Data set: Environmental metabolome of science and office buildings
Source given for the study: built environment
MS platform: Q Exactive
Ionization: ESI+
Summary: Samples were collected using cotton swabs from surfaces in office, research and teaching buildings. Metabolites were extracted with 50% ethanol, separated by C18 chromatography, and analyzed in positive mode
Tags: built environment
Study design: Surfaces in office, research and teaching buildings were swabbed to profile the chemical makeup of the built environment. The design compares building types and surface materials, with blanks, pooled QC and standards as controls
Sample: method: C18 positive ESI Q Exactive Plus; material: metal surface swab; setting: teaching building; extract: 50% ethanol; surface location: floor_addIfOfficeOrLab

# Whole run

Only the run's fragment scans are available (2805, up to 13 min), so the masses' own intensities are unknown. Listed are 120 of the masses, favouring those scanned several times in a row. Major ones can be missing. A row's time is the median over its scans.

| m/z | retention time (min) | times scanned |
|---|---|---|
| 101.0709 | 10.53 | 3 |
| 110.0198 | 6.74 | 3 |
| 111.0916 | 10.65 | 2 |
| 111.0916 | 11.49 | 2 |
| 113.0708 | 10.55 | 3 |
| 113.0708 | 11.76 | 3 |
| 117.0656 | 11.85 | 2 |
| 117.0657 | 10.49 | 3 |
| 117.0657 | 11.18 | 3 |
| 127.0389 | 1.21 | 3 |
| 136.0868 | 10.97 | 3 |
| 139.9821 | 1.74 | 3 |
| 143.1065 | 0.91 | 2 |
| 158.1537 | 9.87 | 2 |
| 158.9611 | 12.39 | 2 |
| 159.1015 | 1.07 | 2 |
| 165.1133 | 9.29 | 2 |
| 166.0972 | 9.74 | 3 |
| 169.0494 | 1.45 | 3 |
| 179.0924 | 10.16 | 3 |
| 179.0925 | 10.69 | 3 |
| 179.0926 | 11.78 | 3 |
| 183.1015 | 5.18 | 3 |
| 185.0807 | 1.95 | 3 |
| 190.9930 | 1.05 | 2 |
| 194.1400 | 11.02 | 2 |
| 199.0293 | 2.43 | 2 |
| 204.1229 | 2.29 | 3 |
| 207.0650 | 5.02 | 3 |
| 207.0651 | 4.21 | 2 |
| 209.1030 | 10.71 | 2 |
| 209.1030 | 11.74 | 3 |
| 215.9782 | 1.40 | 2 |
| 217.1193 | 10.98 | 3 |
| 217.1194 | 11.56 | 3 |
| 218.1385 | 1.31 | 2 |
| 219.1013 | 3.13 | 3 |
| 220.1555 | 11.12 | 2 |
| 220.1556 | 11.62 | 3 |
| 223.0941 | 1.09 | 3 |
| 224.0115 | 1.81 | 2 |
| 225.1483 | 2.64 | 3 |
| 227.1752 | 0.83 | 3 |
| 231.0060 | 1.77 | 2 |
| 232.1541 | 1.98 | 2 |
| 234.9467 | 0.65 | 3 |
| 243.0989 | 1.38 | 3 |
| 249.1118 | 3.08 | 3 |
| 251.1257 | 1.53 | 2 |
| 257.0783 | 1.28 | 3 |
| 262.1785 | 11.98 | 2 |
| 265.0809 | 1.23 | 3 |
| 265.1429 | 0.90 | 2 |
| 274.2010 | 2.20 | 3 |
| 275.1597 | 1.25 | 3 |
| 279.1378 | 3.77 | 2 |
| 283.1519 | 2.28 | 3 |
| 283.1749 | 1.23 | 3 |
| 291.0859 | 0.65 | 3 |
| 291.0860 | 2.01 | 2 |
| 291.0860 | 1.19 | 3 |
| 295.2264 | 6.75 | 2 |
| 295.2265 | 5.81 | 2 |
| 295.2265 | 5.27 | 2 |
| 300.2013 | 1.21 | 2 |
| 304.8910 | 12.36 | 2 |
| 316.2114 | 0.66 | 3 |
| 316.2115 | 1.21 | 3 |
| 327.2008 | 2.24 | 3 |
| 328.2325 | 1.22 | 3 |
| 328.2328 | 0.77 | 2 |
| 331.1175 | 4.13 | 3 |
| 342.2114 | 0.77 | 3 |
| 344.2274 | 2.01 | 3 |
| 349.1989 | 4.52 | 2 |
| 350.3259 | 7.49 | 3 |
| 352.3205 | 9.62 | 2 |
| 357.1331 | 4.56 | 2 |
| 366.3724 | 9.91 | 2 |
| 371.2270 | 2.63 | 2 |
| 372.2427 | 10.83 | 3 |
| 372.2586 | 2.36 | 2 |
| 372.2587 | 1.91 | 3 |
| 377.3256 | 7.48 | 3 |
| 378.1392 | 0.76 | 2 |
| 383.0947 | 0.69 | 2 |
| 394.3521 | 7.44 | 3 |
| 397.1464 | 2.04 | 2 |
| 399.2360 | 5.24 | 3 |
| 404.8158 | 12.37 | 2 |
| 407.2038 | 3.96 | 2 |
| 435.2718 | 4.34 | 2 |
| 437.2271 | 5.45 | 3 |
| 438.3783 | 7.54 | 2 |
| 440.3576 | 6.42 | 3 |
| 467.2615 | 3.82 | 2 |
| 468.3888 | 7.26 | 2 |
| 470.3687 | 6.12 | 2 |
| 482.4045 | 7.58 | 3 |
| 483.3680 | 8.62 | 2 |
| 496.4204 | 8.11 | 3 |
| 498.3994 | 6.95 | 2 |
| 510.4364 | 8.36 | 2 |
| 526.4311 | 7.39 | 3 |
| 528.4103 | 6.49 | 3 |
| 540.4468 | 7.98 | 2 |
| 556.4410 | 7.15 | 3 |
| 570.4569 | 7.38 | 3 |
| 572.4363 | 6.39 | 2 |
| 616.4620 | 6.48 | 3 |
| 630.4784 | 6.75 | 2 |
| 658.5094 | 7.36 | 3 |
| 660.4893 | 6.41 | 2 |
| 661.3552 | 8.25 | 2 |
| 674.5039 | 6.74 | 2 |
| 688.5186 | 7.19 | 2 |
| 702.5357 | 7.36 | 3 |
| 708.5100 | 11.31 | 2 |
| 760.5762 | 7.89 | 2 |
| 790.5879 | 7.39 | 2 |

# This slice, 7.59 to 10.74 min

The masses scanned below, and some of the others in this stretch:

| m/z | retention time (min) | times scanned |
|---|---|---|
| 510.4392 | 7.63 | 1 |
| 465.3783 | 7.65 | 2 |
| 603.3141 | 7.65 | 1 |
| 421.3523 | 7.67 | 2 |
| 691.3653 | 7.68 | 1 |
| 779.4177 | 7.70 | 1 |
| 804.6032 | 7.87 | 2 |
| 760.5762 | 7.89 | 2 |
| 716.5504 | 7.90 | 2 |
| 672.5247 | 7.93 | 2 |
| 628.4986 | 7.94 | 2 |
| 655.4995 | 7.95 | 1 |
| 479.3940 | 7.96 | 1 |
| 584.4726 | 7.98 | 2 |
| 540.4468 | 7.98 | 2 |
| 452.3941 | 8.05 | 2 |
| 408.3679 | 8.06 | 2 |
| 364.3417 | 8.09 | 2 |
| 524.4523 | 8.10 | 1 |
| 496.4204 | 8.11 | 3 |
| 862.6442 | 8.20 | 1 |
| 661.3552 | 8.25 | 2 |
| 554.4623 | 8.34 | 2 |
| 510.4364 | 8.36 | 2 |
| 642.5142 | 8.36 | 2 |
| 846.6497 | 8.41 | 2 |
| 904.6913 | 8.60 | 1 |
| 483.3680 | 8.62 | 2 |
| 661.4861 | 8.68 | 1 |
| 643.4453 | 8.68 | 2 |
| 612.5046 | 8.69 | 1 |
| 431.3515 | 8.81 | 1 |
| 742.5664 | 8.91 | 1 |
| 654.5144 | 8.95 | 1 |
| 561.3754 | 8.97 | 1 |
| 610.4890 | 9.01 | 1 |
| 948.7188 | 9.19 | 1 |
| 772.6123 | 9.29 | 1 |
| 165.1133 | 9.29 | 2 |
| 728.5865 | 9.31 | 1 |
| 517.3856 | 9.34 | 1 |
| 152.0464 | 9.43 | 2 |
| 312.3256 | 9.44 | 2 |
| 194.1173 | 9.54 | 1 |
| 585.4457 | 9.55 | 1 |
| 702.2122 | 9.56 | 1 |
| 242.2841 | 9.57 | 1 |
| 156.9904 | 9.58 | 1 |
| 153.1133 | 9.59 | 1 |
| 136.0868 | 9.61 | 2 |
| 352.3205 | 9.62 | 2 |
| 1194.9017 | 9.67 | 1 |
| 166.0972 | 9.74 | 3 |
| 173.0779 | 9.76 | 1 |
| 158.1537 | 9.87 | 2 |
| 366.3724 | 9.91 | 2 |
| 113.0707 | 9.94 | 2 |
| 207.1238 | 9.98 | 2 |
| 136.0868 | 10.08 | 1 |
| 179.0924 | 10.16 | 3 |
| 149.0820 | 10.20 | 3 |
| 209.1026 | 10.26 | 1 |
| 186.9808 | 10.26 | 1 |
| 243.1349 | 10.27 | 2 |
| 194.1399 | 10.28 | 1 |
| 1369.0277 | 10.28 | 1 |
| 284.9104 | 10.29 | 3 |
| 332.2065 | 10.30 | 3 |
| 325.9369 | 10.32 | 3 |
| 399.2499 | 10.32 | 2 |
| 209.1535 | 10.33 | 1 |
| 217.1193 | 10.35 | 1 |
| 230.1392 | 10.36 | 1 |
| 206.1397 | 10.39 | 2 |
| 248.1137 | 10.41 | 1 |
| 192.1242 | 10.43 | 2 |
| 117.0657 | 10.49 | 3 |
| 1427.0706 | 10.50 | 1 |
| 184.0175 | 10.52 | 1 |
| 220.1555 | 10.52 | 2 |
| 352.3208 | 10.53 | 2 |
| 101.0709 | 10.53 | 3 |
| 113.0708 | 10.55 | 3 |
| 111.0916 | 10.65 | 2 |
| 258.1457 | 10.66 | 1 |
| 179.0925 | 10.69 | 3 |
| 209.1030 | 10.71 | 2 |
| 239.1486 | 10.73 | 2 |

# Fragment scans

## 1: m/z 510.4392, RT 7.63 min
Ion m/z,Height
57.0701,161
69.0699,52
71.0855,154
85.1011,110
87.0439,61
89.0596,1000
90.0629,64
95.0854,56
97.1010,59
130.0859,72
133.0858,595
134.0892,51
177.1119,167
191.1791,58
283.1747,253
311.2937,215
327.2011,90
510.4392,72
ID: By mass alone: 133.0858 C6H13O3+, 89.0596 C4H9O2+, 85.1011 C6H13+, 71.0855 C5H11+, 57.0701 C4H9+. Often a marker: 133.0858 (polyethylene glycol unit), 89.0596 (polyethylene glycol unit); isomers are possible.

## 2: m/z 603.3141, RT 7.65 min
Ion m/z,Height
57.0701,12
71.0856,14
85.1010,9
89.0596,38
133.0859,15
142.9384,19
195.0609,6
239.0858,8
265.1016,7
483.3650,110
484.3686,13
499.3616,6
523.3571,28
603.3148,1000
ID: Losses from the precursor: SO3 to 523.3571. By mass alone: 133.0859 C6H13O3+, 89.0596 C4H9O2+, 85.1010 C6H13+, 71.0856 C5H11+, 57.0701 C4H9+. Often a marker: 89.0596 (polyethylene glycol unit); isomers are possible.

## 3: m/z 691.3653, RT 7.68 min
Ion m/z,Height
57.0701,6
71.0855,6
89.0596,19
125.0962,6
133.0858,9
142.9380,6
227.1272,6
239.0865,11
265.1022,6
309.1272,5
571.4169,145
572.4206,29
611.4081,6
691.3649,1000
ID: By mass alone: 133.0858 C6H13O3+, 89.0596 C4H9O2+.

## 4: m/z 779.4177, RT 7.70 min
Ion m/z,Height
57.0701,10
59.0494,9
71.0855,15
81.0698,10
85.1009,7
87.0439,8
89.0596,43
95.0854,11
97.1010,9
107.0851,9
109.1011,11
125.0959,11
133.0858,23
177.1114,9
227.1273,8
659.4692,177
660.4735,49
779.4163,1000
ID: By mass alone: 133.0858 C6H13O3+, 125.0959 C8H13O+, 109.1011 C8H13+, 89.0596 C4H9O2+, 71.0855 C5H11+. Often a marker: 89.0596 (polyethylene glycol unit); isomers are possible.

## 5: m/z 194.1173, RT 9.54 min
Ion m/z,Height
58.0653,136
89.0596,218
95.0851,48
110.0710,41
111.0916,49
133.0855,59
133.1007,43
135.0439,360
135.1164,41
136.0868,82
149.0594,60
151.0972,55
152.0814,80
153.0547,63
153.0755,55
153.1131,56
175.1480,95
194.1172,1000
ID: Losses from the precursor: C2H7N to 149.0594, C3H9N to 135.0439. Assigned ions: 135.0439 C8H7O2+, 58.0653 C3H8N+. Ion C11H16NO2+, likely [M+H]+ of C11H15NO2; structure open. Estimated probability 0.83.

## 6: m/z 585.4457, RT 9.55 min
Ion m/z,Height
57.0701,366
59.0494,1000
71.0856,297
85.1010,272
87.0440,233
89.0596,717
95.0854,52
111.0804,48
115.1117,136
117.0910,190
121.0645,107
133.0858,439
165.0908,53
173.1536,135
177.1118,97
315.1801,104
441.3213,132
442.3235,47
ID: By mass alone: 133.0858 C6H13O3+, 89.0596 C4H9O2+, 71.0856 C5H11+, 59.0494 C3H7O+, 57.0701 C4H9+. Often a marker: 133.0858 (polyethylene glycol unit), 89.0596 (polyethylene glycol unit); isomers are possible. Ranked ion formulas (unconfirmed): C32H61N2O7+ 0.21.

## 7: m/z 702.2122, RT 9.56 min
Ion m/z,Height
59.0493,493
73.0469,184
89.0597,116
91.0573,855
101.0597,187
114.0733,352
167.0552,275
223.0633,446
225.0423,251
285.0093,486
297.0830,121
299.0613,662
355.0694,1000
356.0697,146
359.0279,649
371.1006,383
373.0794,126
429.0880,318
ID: Reads as siloxane background ion. Estimated probability 0.95.

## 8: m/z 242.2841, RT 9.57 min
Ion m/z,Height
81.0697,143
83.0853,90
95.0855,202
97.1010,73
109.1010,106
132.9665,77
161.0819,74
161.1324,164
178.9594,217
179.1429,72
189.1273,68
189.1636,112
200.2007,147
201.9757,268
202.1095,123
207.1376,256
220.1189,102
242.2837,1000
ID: Assigned product ions: 97.1010 C7H13+, 83.0853 C6H11+. Ion formula probably C16H36N+.

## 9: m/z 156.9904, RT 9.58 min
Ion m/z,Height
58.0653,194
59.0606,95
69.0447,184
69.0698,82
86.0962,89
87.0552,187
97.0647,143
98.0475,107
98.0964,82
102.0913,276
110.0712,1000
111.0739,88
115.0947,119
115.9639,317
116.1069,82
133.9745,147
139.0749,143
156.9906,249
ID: No confident match or formula.

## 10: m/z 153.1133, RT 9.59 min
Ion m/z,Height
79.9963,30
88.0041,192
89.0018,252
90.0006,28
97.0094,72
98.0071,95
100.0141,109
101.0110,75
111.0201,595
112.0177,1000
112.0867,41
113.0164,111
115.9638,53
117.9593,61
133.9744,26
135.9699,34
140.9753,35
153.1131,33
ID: Ion formula probably C7H13N4+. Much of the strong signal is not assigned to this ion.

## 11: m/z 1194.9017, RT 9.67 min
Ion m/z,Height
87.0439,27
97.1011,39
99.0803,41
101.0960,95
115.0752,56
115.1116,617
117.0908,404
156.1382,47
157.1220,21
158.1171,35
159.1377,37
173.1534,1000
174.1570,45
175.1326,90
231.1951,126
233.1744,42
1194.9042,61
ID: By mass alone: 173.1534 C10H21O2+, 117.0908 C6H13O2+, 115.1116 C7H15O+, 115.0752 C6H11O2+, 101.0960 C6H13O+.

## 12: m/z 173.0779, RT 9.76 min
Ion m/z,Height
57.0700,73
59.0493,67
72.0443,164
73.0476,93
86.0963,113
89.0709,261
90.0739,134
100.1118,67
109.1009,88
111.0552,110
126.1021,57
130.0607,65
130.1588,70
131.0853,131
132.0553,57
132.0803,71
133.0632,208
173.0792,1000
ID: By mass alone: 111.0552 C5H7N2O+, 59.0493 C3H7O+, 57.0700 C4H9+.

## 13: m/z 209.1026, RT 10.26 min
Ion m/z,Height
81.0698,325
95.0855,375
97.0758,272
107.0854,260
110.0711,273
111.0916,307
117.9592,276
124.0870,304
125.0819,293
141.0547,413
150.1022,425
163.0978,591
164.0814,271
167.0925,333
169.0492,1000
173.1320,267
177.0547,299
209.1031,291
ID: Losses from the precursor: C2H2O to 167.0925, CH3NO to 164.0814, CH2O2 to 163.0978. Ion formula probably C9H13N4O2+. A better scan would help confirm this. Estimated probability 0.71.

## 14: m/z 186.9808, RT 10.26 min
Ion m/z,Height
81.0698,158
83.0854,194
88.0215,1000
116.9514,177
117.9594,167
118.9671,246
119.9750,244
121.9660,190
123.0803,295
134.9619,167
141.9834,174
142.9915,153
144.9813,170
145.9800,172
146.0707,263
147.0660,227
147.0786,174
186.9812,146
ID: Reads as inorganic or metal-containing ion. A better scan would help confirm this. Estimated probability 0.78.

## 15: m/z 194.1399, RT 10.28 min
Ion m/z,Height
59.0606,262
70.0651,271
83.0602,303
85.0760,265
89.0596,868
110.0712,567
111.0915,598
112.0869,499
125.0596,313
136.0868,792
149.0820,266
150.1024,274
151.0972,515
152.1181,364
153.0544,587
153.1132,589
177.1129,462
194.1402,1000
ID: Losses from the precursor: NH3 to 177.1129, C2H7N to 149.0820. Ion formula probably C9H16N5+. Estimated probability 0.81.

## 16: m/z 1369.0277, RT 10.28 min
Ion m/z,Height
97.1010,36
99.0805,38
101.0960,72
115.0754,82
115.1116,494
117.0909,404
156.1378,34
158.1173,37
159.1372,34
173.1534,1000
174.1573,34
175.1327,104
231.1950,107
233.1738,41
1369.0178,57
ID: By mass alone: 173.1534 C10H21O2+, 117.0909 C6H13O2+, 115.1116 C7H15O+, 115.0754 C6H11O2+, 101.0960 C6H13O+.

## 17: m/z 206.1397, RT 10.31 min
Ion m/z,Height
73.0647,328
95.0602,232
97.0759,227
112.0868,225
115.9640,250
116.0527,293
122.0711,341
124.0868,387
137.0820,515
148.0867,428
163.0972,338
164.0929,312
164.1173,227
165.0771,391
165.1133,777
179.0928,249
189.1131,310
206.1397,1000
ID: Losses from the precursor: NH3 to 189.1131, C3H6 to 164.0929. Fragment formulas: 165.1133 C8H13N4+, 148.0867 C8H10N3+, 137.0820 C6H9N4+, 124.0868 C6H10N3+. Ion formula probably C10H16N5+. Estimated probability 0.88.

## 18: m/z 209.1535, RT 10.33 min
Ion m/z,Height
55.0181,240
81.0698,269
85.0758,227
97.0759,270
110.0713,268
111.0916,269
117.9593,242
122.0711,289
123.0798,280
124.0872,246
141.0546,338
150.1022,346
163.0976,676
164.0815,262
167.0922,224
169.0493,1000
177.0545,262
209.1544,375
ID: By mass alone: 150.1022 C8H12N3+, 123.0798 C8H11O+, 81.0698 C6H9+, 55.0181 C3H3O+.

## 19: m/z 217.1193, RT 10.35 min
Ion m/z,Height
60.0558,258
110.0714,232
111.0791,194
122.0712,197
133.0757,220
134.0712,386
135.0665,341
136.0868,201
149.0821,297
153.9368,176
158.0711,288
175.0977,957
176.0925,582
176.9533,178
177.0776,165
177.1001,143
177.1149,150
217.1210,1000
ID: Peaks explained: 176.0925 C8H10N5+, 175.0977 C9H11N4+, 135.0665 C6H7N4+, 134.0712 C7H8N3+. Ion formula probably C10H13N6+. Estimated probability 0.74.

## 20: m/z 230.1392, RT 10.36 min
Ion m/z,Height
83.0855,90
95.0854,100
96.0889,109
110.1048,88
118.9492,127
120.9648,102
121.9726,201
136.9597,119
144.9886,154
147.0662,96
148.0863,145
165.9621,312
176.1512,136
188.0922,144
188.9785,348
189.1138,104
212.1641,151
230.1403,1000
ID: Losses from the precursor: C3H6 to 188.0922. Ion formula probably C12H16N5+. This spectrum alone may not be enough to confirm it.

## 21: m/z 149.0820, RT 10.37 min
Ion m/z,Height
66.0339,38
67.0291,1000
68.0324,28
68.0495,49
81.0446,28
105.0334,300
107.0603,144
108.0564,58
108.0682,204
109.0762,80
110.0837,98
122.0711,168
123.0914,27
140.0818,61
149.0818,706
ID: Losses from the precursor: HCN to 122.0711. Assigned product ions: 122.0711 C6H8N3+, 107.0603 C6H7N2+, 67.0291 C3H3N2+. Ion C7H9N4+, likely [M+H]+ of C7H8N4; structure open. Estimated probability 0.80.
Chance of each structure for C7H8N4 [M+H]+:
- (4,6-Dimethylpyrimidin-2-yl)cyanamide, Cc1cc(C)nc(NC#N)n1: 9%
- (2,6-dimethylpyrimidin-4-yl)cyanamide, Cc1cc(NC#N)nc(C)n1: 9%
- 5,7-dimethyl-[1,2,4]triazolo[1,5-a]pyrimidine, Cc1cc(C)n2ncnc2n1: 6%
- other: 76%

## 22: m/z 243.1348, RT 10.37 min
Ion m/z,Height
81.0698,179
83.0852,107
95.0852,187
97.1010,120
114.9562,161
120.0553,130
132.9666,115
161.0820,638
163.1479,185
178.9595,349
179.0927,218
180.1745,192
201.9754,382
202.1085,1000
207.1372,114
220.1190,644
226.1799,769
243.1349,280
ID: Ion formula C12H15N6+; adduct and structure open. Another ion of the same compound would help confirm this.

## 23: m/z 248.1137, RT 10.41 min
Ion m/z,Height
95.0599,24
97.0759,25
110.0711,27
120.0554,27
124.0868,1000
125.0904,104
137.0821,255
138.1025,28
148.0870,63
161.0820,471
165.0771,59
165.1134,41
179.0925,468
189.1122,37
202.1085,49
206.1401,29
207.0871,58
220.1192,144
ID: Losses from the precursor: CO to 220.1192. Fragments: 161.0820 C8H9N4+, 124.0868 C6H10N3+. Ion formula probably C11H14N5O2+. Estimated probability 0.61.

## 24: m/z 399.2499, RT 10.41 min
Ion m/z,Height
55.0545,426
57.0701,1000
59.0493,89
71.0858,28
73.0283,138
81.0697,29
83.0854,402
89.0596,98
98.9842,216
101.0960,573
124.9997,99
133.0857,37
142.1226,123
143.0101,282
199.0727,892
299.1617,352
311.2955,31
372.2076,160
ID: Likely Tri(butoxyethyl)phosphate, CCCCOCCOP(=O)(OCCOCCCC)OCCOCCCC (C18H39O7P, [M+H]+). Estimated probability 0.79.
Chance of each structure for C18H39O7P [M+H]+:
- Tri(butoxyethyl)phosphate, CCCCOCCOP(=O)(OCCOCCCC)OCCOCCCC: 79%
- other: 21%

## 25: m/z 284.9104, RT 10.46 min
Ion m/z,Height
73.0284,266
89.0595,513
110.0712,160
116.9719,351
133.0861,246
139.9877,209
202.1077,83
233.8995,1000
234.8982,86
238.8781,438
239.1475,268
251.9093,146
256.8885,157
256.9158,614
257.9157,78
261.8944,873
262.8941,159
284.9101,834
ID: Reads as inorganic or metal-containing ion. Estimated probability 0.80.

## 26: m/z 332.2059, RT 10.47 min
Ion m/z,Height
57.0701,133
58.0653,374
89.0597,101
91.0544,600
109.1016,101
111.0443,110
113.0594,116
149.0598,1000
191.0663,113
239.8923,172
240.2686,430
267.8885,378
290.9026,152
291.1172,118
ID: Ion formula probably C16H30NO6+. This spectrum alone may not be enough to confirm it. Estimated probability 0.58.

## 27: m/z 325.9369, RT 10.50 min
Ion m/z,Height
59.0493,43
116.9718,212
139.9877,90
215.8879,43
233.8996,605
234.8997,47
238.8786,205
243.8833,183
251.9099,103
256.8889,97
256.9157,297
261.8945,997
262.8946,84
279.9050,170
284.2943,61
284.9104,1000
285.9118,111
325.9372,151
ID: Reads as inorganic or metal-containing ion. Estimated probability 0.80.

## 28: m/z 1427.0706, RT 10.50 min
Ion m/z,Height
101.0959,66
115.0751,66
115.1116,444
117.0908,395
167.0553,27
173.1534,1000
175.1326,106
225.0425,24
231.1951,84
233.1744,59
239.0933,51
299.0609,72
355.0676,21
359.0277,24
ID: By mass alone: 173.1534 C10H21O2+, 117.0908 C6H13O2+, 115.1116 C7H15O+, 115.0751 C6H11O2+, 101.0959 C6H13O+.

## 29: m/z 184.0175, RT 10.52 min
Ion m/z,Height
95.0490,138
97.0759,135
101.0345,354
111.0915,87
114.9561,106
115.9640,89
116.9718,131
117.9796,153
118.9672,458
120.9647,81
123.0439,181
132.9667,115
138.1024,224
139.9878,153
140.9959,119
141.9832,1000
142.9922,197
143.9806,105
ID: Reads as inorganic or metal-containing ion. A better scan would help confirm this. Estimated probability 0.78.

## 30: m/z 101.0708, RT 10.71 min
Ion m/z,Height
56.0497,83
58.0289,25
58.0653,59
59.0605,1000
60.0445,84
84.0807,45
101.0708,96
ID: Losses from the precursor: C2H2O to 59.0605. Assigned product ions: 60.0445 C2H6NO+, 59.0605 C2H7N2+, 58.0653 C3H8N+, 56.0497 C3H6N+. Ion C4H9N2O+, likely [M+H]+ of C4H8N2O; structure open. Estimated probability 0.81.

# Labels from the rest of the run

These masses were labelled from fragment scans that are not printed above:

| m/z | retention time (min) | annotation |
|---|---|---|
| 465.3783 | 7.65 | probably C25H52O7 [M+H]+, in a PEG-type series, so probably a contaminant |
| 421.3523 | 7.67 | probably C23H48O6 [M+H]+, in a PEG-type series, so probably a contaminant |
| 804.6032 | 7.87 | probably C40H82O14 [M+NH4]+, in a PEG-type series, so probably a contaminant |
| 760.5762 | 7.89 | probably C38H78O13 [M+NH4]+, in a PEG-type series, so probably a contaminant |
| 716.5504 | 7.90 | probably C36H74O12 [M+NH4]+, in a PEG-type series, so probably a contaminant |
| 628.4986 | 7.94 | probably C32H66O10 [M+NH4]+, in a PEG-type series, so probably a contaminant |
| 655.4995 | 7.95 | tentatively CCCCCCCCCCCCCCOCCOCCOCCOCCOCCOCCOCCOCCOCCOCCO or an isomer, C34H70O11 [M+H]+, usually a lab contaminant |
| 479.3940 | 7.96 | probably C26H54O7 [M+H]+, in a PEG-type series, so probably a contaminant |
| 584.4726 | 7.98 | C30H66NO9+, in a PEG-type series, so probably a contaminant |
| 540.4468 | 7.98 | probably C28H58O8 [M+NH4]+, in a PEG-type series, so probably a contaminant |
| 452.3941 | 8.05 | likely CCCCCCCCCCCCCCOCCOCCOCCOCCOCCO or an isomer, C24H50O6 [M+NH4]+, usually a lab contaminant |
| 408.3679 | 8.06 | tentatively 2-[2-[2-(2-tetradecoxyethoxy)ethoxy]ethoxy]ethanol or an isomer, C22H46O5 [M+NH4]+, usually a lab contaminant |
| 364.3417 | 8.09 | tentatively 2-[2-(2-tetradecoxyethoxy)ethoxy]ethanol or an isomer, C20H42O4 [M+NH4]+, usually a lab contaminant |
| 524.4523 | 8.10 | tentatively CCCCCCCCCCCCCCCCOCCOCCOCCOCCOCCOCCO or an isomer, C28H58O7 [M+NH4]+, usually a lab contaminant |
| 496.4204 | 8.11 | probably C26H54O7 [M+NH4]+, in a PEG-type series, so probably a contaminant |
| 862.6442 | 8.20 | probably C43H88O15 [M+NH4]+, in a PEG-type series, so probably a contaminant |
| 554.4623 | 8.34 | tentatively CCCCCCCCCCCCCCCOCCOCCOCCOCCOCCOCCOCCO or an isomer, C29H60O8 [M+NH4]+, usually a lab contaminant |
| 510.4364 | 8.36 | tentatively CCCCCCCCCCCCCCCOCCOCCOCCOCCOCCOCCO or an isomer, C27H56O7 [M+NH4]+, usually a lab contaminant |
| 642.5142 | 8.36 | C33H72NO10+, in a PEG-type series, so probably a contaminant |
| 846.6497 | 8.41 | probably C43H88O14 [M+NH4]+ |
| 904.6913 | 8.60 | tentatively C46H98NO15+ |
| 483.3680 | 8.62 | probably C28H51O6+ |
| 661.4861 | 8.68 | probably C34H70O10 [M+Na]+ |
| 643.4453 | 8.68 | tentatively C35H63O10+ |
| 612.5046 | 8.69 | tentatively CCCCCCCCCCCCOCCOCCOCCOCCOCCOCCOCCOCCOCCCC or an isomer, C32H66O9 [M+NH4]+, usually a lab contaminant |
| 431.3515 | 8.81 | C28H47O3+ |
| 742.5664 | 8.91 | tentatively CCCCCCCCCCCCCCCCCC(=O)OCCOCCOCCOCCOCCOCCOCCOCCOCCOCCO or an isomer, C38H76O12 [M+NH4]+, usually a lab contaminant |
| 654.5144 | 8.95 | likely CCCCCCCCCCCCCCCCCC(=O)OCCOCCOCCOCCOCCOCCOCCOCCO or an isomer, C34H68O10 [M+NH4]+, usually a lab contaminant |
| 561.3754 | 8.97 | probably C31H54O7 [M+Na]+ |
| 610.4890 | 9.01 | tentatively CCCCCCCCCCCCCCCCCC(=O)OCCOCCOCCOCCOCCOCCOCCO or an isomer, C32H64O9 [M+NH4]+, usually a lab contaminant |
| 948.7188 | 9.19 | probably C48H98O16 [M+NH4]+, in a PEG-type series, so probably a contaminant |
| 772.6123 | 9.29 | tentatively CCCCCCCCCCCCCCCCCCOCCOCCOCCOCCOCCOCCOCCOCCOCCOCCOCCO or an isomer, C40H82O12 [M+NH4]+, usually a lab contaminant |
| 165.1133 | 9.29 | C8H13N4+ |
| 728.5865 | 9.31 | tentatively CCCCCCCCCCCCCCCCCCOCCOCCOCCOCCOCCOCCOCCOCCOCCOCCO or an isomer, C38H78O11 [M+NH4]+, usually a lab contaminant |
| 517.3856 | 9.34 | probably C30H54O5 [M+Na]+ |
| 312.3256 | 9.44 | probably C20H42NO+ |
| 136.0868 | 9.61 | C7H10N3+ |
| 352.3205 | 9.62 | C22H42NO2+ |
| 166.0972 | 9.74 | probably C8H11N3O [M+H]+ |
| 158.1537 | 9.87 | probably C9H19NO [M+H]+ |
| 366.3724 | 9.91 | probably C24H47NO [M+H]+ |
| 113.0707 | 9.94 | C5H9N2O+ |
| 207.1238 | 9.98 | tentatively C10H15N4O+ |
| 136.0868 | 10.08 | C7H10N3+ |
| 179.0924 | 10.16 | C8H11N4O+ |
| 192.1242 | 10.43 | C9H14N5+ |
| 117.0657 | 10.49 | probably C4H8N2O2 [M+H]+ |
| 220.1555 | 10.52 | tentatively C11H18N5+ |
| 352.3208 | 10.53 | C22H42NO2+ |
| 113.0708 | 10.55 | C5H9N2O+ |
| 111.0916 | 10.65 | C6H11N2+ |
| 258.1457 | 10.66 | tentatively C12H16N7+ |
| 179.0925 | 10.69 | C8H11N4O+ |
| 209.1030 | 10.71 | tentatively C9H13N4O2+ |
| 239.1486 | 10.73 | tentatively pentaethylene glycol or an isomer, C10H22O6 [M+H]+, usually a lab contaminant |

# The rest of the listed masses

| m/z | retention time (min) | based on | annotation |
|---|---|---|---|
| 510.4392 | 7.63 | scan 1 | not assigned |
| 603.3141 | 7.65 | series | probably an ethoxylated polymer, in a series 44.026 Da apart in neutral mass |
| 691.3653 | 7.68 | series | probably an ethoxylated polymer, in a series 44.026 Da apart in neutral mass |
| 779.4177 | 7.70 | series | probably an ethoxylated polymer, in a series 44.026 Da apart in neutral mass |
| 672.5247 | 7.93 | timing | probably [M+NH4]+ of the molecule that gives 655.4995 (C34H70O11), usually a lab contaminant |
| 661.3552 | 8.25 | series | probably an ethoxylated polymer, in a series 44.026 Da apart in neutral mass |
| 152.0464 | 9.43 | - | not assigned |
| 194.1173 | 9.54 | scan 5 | probably C11H15NO2 [M+H]+ |
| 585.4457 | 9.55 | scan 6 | not assigned |
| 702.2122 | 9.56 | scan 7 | probably a siloxane background ion |
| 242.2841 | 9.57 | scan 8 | tentatively C16H36N+ |
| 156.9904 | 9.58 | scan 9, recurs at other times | not assigned (perhaps background, or a peak's tail) |
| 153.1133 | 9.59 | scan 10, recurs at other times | tentatively C7H13N4+ (the spectrum may be mixed) (perhaps background, or a peak's tail) |
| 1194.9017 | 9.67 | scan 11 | not assigned |
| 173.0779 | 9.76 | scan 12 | not assigned |
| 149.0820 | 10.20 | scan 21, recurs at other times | probably C7H8N4 [M+H]+ (perhaps background, or a peak's tail) |
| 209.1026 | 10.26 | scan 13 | tentatively C9H13N4O2+ |
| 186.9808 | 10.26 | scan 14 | probably an inorganic or metal-containing ion |
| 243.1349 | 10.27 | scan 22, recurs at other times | probably C12H15N6+ (perhaps background, or a peak's tail) |
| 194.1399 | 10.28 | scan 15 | tentatively C9H16N5+ |
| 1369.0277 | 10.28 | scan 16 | not assigned |
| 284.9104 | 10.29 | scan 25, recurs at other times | probably an inorganic or metal-containing ion (perhaps background, or a peak's tail) |
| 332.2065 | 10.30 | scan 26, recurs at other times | tentatively C16H30NO6+ (perhaps background, or a peak's tail) |
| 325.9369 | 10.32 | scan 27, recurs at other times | probably an inorganic or metal-containing ion (perhaps background, or a peak's tail) |
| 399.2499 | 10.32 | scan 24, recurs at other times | likely Tri(butoxyethyl)phosphate, C18H39O7P [M+H]+, usually a lab contaminant (perhaps background, or a peak's tail) |
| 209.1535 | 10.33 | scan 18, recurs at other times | not assigned (perhaps background, or a peak's tail) |
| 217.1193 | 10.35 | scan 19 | tentatively C10H13N6+ |
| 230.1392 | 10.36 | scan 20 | tentatively C12H16N5+ |
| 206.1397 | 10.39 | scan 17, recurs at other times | tentatively C10H16N5+ (perhaps background, or a peak's tail) |
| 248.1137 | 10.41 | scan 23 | tentatively C11H14N5O2+ |
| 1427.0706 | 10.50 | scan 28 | not assigned |
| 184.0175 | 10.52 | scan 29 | probably an inorganic or metal-containing ion |
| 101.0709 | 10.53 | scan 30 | probably C4H8N2O [M+H]+ |

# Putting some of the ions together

- At 7.95 min, 2 masses probably come from one molecule, tentatively CCCCCCCCCCCCCCOCCOCCOCCOCCOCCOCCOCCOCCOCCOCCO or an isomer (C34H70O11), usually a lab contaminant: 655.4995 [M+H]+ and 672.5247 [M+NH4]+.